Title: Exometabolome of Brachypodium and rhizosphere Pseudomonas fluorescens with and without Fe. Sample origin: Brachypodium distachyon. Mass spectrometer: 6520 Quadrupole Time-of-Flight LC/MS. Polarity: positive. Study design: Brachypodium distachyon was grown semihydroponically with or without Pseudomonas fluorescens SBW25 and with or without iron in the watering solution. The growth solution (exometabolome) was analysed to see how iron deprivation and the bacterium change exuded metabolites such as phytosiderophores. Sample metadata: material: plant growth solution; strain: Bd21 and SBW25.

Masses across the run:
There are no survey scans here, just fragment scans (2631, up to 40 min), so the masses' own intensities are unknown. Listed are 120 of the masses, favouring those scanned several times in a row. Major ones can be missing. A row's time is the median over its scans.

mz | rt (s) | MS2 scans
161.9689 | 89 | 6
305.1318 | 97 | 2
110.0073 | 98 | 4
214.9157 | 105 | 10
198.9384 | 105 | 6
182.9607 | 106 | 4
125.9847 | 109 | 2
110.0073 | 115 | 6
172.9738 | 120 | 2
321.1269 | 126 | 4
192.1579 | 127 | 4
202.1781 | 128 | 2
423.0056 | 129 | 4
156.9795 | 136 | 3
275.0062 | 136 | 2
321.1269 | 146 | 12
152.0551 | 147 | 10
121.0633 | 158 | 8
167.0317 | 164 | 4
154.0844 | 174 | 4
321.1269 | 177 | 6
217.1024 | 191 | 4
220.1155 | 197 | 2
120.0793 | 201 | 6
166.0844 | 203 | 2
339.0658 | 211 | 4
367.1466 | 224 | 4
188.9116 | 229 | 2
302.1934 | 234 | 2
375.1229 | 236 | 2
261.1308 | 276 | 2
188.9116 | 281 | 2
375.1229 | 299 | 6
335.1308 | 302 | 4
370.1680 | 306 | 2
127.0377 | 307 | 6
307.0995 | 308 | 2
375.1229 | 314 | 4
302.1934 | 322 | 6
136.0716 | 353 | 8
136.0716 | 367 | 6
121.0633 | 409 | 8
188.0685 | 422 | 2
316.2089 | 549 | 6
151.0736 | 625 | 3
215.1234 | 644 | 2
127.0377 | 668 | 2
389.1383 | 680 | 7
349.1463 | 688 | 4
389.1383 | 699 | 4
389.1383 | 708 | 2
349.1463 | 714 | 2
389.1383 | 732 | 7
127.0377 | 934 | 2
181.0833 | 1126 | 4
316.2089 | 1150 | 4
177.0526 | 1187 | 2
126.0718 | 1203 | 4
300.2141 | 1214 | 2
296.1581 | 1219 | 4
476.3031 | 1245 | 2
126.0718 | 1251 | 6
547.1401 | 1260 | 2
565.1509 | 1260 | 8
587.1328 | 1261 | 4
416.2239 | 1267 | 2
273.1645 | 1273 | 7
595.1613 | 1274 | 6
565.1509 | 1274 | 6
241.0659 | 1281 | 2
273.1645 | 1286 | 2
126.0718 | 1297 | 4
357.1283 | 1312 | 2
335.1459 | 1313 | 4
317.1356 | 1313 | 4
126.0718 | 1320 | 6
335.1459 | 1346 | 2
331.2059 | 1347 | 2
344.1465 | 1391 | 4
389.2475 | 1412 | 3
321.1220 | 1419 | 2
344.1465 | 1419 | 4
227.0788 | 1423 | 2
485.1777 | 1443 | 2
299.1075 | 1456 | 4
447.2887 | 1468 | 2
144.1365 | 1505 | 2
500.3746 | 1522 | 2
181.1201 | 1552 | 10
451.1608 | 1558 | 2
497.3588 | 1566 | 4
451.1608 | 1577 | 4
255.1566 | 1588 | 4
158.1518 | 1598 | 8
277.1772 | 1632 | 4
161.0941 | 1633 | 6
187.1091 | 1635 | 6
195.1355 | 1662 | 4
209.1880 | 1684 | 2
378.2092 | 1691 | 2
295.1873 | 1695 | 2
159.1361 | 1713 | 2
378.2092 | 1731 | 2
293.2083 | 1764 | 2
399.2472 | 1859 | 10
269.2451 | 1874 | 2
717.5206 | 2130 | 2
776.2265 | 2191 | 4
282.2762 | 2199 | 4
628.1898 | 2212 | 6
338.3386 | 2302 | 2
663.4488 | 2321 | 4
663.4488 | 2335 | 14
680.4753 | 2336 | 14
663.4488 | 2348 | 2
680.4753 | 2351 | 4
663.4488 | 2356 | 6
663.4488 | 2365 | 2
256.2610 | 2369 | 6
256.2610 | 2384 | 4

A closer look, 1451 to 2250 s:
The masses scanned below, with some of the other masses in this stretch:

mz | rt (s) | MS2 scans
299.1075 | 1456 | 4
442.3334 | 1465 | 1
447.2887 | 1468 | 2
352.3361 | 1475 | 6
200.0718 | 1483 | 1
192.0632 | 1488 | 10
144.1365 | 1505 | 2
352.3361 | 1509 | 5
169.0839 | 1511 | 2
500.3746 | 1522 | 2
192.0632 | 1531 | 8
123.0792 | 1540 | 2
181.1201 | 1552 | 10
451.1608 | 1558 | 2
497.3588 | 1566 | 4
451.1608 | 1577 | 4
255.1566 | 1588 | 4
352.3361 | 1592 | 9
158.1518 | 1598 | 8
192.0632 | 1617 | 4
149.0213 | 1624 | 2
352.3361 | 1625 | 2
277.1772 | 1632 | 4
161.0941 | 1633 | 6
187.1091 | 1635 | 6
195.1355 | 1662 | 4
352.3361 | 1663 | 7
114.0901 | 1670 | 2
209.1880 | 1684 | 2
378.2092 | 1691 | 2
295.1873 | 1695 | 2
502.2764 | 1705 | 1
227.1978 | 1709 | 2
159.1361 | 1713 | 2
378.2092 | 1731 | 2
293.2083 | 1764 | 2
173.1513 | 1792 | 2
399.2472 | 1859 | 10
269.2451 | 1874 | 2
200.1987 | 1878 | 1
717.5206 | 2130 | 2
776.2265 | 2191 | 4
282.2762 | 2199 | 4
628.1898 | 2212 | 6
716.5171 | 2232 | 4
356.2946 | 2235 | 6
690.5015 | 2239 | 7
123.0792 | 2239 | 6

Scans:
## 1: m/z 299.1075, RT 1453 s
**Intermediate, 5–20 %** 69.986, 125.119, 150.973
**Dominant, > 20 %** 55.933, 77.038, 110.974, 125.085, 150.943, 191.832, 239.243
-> Tentative composition C12H20NaO7+. A better scan would help confirm this. Some main peaks are unassigned, so the spectrum may be mixed.

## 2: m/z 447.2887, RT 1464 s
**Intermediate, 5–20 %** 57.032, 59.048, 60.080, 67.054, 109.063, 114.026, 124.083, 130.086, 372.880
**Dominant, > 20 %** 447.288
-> Tentative composition C21H44NaO8+. This ion alone may not settle the call.

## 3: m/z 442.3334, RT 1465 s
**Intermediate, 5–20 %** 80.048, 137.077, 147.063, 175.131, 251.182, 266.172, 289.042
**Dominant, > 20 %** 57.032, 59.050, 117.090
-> Likely PPG (7), CC(O)COC(C)COC(C)COC(C)COC(C)COC(C)COC(C)CO (C21H44O8, [M+NH4]+). (p = 0.83).
Peak formulas, by exact mass: 59.050 C3H7O+ | 117.090 C6H13O2+ | 175.131 C9H19O3+ | 251.182 C12H27O5+
Possible structures for C21H44O8 [M+NH4]+ (probability): PPG (7), CC(O)COC(C)COC(C)COC(C)COC(C)COC(C)COC(C)CO (83%) | none of these (17%)

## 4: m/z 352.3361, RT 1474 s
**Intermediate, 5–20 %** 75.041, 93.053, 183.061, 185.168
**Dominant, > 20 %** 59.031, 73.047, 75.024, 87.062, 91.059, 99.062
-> Small ions: 93.053 C3H9O3+. Formula: undetermined. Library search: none.

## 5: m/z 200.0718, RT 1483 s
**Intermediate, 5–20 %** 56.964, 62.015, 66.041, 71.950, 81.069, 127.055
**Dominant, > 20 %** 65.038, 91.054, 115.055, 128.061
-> The ion is C9H14NO2S+. (p = 0.95). Likely class: Benzene and substituted derivatives. A better scan would help confirm this.
Peak formulas, by exact mass: 65.038 C5H5+ | 81.069 C6H9+ | 91.054 C7H7+

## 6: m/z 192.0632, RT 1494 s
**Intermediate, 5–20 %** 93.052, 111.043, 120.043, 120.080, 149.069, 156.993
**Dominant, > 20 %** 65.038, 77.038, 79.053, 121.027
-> C10H10NO3+; most likely C10H9NO3 as [M+H]+. No structure assigned. A better scan would help confirm this. (p = 0.73).
Peak formulas, by exact mass: 65.038 C5H5+ | 77.038 C6H5+ | 79.053 C6H7+ | 111.043 C6H7O2+ (loss of C4H3NO) | 120.043 C7H6NO+ (loss of C3H4O2) | 120.080 C8H10N+ (loss of C2O3) | 121.027 C7H5O2+ (loss of C3H5NO)

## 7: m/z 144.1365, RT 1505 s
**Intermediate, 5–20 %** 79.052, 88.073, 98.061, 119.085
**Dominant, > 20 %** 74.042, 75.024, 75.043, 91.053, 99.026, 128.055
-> Tentative composition C8H18NO+. A better scan would help confirm this. Some main peaks are unassigned, so the spectrum may be mixed.

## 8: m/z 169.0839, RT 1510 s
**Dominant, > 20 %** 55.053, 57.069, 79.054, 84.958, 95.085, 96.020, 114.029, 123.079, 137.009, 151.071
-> The ion is C9H13O3+. (p = 0.91).
Peak formulas, by exact mass: 55.053 C4H7+ | 57.069 C4H9+ | 79.054 C6H7+ (loss of C3H6O3) | 95.085 C7H11+ (loss of C2H2O3) | 96.020 C5H4O2+• | 123.079 C8H11O+ (loss of CH2O2)

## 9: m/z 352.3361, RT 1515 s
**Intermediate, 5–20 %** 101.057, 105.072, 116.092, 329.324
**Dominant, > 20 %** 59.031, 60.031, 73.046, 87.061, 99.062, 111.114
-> Formula: undetermined. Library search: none.

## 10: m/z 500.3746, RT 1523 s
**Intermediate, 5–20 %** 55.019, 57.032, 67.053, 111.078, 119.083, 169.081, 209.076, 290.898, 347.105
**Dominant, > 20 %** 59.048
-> [M+NH4]+ of C24H50O9; a weak lead is PPG (8), CC(O)COC(C)COC(C)COC(C)COC(C)COC(C)COC(C)COC(C)CO or something close to it. (p = 0.57).
Peak formulas, by exact mass: 57.032 C3H5O+ | 59.048 C3H7O+ | 67.053 C5H7+
Possible structures for C24H50O9 [M+NH4]+ (probability): PPG (8), CC(O)COC(C)COC(C)COC(C)COC(C)COC(C)COC(C)COC(C)CO (43%) | none of these (57%)

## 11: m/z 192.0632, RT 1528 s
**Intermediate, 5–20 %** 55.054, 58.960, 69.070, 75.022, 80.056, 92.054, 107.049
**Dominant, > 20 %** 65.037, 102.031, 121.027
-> C10H10NO3+; most likely C10H9NO3 as [M+H]+. No structure assigned. A better scan would help confirm this. (p = 0.73).
Peak formulas, by exact mass: 55.054 C4H7+ | 65.037 C5H5+ | 107.049 C7H7O+ (loss of C3H3NO2) | 121.027 C7H5O2+ (loss of C3H5NO)

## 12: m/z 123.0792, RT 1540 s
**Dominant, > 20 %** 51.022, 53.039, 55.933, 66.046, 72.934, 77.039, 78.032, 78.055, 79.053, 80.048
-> C8H11O+; most likely C8H10O as [M+H]+. No structure assigned. (p = 0.80).
Peak formulas, by exact mass: 51.022 C4H3+ (loss of C4H8O) | 53.039 C4H5+ (loss of C4H6O) | 77.039 C6H5+ (loss of C2H6O) | 79.053 C6H7+ (loss of C2H4O)

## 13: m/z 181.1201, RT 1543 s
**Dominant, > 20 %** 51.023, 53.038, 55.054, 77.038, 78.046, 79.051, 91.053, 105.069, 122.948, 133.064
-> C11H17O2+; most likely C11H16O2 as [M+H]+. No structure assigned. (p = 0.78).
Peak formulas, by exact mass: 51.023 C4H3+ | 53.038 C4H5+ | 55.054 C4H7+ | 77.038 C6H5+ | 78.046 C6H6+• | 91.053 C7H7+ (loss of C4H10O2) | 105.069 C8H9+ (loss of C3H8O2) | 133.064 C9H9O+

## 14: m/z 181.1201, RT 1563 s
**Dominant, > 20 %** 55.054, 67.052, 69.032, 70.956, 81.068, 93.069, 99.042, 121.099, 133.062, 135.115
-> The ion is C11H17O2+. (p = 0.98).
Peak formulas, by exact mass: 55.054 C4H7+ | 69.032 C4H5O+ | 81.068 C6H9+ | 93.069 C7H9+ (loss of C4H8O2) | 99.042 C5H7O2+ (loss of C6H10)
Possible structures (probability): Dihydroactinidiolide, CC1(C)CCCC2(C)OC(=O)C=C12 as [M+H]+ (9%) | 3a,5,6-trimethyl-3,4,7,7a-tetrahydro-2-benzofuran-1-one, CC1=C(C)CC2(C)COC(=O)C2C1 as [M+H]+ (3%) | COC(=O)C(C)C1CCC(CC(C)O)O1 as [M+H-2H2O]+ (3%) | none of these (85%)

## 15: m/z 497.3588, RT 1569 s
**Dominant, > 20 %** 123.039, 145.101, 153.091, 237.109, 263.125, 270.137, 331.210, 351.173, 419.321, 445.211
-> Tentative composition C32H49O4+. Some main peaks are unassigned, so the spectrum may be mixed.

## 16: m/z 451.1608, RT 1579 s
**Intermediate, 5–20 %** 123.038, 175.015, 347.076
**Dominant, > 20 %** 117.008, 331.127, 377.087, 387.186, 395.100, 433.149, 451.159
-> Tentative composition C23H24ClN6O2+. (p = 0.57).
Peak formulas, by exact mass: 331.127 C18H15N6O+ | 347.076 C18H12ClN6+ | 377.087 C19H14ClN6O+ (loss of C4H10O) | 395.100 C19H16ClN6O2+ (loss of C4H8) | 433.149 C23H22ClN6O+ (loss of H2O) | 451.159 C23H24ClN6O2+ precursor

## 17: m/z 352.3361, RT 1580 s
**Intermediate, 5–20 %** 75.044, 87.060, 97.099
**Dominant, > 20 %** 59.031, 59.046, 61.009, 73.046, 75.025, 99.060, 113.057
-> Small ions: 97.099 C7H13+, 75.044 C3H7O2+. Formula: undetermined. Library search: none.

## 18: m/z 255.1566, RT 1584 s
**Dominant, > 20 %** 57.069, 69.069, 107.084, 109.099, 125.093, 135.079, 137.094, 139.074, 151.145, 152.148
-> Tentative composition C14H23O4+.

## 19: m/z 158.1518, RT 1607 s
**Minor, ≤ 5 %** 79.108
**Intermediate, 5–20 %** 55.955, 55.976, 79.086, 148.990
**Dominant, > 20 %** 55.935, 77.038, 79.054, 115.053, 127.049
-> Formula: undetermined. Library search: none.

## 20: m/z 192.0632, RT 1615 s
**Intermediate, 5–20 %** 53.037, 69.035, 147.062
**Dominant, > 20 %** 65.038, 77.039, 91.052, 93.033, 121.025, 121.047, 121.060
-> Tentative composition C10H10NO3+. A better scan would help confirm this.

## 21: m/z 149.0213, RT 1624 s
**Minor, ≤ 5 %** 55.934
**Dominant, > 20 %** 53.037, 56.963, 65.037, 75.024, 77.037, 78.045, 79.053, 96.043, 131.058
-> The ion is C8H5O3+. A better scan would help confirm this. Some main peaks are unassigned, so the spectrum may be mixed.

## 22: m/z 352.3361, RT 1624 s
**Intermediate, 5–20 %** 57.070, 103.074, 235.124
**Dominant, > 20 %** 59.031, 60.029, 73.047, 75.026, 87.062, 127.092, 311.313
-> Small ions: 57.070 C4H9+. Formula: undetermined. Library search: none.

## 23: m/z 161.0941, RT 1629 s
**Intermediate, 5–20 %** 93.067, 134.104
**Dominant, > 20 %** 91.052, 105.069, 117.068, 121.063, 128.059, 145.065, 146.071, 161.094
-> The ion is C11H13O+. A better scan would help confirm this.

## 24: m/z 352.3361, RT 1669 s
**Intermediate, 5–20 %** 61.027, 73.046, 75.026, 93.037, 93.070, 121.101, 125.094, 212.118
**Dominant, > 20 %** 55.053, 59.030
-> Small ions: 121.101 C9H13+, 93.070 C7H9+, 61.027 C2H5O2+, 55.053 C4H7+. Formula: undetermined. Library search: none.

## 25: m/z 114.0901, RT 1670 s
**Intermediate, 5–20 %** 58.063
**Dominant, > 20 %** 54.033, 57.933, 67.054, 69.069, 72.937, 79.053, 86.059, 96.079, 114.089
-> The ion is C6H12NO+. (p = 0.92).
Peak formulas, by exact mass: 54.033 C3H4N+ (loss of C3H8O) | 67.054 C5H7+ (loss of CH5NO) | 69.069 C5H9+ (loss of CH3NO) | 79.053 C6H7+ (loss of H2O + NH3) | 86.059 C4H8NO+ (loss of C2H4) | 96.079 C6H10N+ (loss of H2O) | 114.089 C6H12NO+ precursor
Possible structures (probability): Aminocaproic acid, NCCCCCC(=O)O as [M+H-H2O]+ (14%) | Caprolactam, OC1=NCCCCC1 as [M+H]+ (4%) | Cyclohexanone oxime, ON=C1CCCCC1 as [M+H]+ (3%) | none of these (79%)

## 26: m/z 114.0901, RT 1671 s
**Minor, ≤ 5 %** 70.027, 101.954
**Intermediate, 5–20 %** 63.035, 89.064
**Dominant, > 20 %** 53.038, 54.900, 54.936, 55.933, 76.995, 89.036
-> Tentative composition C6H12NO+. Some main peaks are unassigned, so the spectrum may be mixed.

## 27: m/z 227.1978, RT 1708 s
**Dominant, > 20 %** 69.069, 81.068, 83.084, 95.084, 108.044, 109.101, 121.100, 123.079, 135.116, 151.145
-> C14H27O2+; most likely C14H26O2 as [M+H]+. No structure assigned. (p = 0.90).
Peak formulas, by exact mass: 69.069 C5H9+ | 81.068 C6H9+ | 83.084 C6H11+ | 95.084 C7H11+ | 109.101 C8H13+ | 121.100 C9H13+ | 123.079 C8H11O+

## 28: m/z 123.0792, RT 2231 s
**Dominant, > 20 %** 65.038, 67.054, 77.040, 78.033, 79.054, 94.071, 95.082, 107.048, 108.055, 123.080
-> C8H11O+; most likely C8H10O as [M+H]+. No structure assigned.

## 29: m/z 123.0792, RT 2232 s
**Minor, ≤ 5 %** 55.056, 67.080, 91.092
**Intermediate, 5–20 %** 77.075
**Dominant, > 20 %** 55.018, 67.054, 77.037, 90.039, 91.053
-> C8H11O+; most likely C8H10O as [M+H]+. No structure assigned. (p = 0.88).
Peak formulas, by exact mass: 55.018 C3H3O+ (loss of C5H8) | 67.054 C5H7+ (loss of C3H4O) | 77.037 C6H5+ (loss of C2H6O) | 91.053 C7H7+ (loss of CH4O)
Possible structures for C8H10O [M+H]+ (probability): 4,5,6,7-tetrahydro-2-benzofuran, c1occ2c1CCCC2 (10%) | 2-Methylanisole, COc1ccccc1C (7%) | bicyclo[4.2.0]oct-4-en-2-one, O=C1CC=CC2CCC12 (5%) | none of these (78%)

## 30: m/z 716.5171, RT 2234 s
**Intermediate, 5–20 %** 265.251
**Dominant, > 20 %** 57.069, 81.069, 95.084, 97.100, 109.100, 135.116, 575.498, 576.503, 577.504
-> PE 34:2, C39H74NO8P, [M+H]+; phosphatidylethanolamine by its class-specific fragments. Only the total of carbons and double bonds is known.
Peak formulas, by exact mass: 57.069 C4H9+ | 81.069 C6H9+ | 95.084 C7H11+ | 97.100 C7H13+ | 109.100 C8H13+ | 135.116 C10H15+ | 265.251 C18H33O+ | 575.498 C37H67O4+

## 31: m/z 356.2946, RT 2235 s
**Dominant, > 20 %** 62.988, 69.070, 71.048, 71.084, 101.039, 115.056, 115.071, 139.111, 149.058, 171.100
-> Small ions: 139.111 C9H15O+, 71.084 C5H11+, 69.070 C5H9+. Formula: undetermined. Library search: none.

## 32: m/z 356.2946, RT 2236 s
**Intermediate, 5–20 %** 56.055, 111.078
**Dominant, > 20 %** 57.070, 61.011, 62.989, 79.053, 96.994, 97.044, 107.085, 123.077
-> Small ions: 107.085 C8H11+, 79.053 C6H7+, 57.070 C4H9+. Ranked ion formulas (unconfirmed): C21H42NOS+, score 0.44. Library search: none.

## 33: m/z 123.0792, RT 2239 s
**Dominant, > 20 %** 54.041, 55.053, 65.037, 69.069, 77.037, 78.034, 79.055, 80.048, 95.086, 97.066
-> Losses from the precursor: C2H6O to 77.037. Small ions: 78.034 C5H4N+, 77.037 C6H5+, 69.069 C5H9+, 55.053 C4H7+. Formula: undetermined. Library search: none.

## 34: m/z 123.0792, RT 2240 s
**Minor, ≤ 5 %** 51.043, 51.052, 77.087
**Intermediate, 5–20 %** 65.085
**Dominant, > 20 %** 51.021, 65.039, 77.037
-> Tentative composition C8H11O+. A better scan would help confirm this. Some main peaks are unassigned, so the spectrum may be mixed.

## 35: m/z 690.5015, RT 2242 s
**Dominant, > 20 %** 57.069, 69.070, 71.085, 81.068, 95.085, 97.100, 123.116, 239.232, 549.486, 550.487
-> PE 32:1, C37H72NO8P, [M+H]+; phosphatidylethanolamine by its class-specific fragments. Only the total of carbons and double bonds is known.
Peak formulas, by exact mass: 57.069 C4H9+ | 69.070 C5H9+ | 71.085 C5H11+ | 81.068 C6H9+ | 95.085 C7H11+ | 97.100 C7H13+ | 123.116 C9H15+ | 549.486 C35H65O4+

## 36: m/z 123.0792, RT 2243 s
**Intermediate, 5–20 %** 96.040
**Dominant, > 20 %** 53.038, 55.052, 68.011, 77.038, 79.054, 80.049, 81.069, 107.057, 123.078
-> Losses from the precursor: C2H2O to 81.069, C2H6O to 77.038. Small ions: 81.069 C6H9+, 80.049 C5H6N+, 79.054 C6H7+, 77.038 C6H5+, 53.038 C4H5+. Ranked ion formulas (unconfirmed): C8H11O+, score 0.25. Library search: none.

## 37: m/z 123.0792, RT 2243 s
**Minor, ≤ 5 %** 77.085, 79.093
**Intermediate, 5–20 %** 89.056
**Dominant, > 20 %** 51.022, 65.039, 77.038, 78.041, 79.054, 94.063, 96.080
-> The ion is C8H11O+. A better scan would help confirm this. (p = 0.92).
Peak formulas, by exact mass: 51.022 C4H3+ (loss of C4H8O) | 65.039 C5H5+ (loss of C3H6O) | 77.038 C6H5+ (loss of C2H6O) | 79.054 C6H7+ (loss of C2H4O)

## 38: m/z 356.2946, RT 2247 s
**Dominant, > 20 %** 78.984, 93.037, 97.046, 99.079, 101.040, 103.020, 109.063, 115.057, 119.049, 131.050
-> Formula: undetermined. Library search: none.

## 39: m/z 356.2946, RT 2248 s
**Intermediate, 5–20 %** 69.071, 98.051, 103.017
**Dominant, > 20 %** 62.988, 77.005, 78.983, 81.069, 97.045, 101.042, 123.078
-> Small ions: 81.069 C6H9+. Ranked ion formulas (unconfirmed): C21H42NOS+, score 0.38. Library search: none.

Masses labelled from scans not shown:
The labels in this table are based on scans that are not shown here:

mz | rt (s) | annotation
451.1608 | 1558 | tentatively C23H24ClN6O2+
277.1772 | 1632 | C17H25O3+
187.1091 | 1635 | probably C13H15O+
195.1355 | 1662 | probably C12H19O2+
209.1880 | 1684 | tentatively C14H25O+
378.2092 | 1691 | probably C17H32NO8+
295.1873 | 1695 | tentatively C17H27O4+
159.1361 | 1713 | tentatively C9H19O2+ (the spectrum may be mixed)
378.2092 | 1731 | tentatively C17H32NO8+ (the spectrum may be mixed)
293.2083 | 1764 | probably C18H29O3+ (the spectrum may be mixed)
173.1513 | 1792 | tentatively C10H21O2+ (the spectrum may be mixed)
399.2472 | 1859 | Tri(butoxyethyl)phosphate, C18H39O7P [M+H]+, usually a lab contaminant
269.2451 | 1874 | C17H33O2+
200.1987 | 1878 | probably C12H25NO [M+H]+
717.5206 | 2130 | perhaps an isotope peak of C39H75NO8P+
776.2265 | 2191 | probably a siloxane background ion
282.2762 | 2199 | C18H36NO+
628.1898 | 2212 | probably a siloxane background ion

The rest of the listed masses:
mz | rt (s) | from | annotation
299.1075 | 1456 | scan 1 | tentatively C12H20NaO7+ (the spectrum may be mixed)
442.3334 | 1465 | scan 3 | likely PPG (7), C21H44O8 [M+NH4]+, usually a lab contaminant
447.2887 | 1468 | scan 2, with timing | probably [M+Na]+ of the molecule that gives 442.3334 (likely PPG (7)), usually a lab contaminant
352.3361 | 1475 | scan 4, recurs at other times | not assigned (perhaps background, or a peak's tail)
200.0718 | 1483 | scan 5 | probably C9H14NO2S+
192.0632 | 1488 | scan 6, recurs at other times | probably C10H9NO3 [M+H]+ (perhaps background, or a peak's tail)
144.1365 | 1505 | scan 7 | tentatively C8H18NO+ (the spectrum may be mixed)
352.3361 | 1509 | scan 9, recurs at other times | not assigned (perhaps background, or a peak's tail)
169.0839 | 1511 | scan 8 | C9H13O3+
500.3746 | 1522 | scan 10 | tentatively PPG (8) or an isomer, C24H50O9 [M+NH4]+, usually a lab contaminant
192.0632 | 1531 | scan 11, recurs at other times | probably C10H9NO3 [M+H]+ (perhaps background, or a peak's tail)
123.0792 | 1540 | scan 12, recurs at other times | probably C8H10O [M+H]+ (perhaps background, or a peak's tail)
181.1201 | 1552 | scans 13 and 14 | probably C11H16O2 [M+H]+
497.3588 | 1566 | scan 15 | tentatively C32H49O4+ (the spectrum may be mixed)
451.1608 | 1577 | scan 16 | tentatively C23H24ClN6O2+
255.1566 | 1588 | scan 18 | tentatively C14H23O4+
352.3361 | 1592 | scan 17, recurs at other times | not assigned (perhaps background, or a peak's tail)
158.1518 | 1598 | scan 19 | not assigned
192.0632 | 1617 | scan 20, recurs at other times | tentatively C10H10NO3+ (perhaps background, or a peak's tail)
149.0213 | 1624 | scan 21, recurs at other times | probably C8H5O3+ (the spectrum may be mixed) (perhaps background, or a peak's tail)
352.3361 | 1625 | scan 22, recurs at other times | not assigned (perhaps background, or a peak's tail)
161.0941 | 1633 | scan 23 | probably C11H13O+
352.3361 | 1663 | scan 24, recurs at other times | not assigned (perhaps background, or a peak's tail)
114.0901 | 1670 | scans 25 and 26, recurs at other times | C6H12NO+ (perhaps background, or a peak's tail)
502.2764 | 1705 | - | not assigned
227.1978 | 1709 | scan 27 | probably C14H26O2 [M+H]+
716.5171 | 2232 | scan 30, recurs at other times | PE 34:2, C39H74NO8P [M+H]+ (perhaps background, or a peak's tail)
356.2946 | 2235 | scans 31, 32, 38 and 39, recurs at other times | not assigned (perhaps background, or a peak's tail)
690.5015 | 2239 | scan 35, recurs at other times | PE 32:1, C37H72NO8P [M+H]+ (perhaps background, or a peak's tail)
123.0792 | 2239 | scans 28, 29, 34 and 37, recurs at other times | probably C8H10O [M+H]+ (perhaps background, or a peak's tail)

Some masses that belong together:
- At 1465 s, 2 masses probably come from one molecule, likely PPG (7) (C21H44O8), usually a lab contaminant: 442.3334 [M+NH4]+ and 447.2887 [M+Na]+.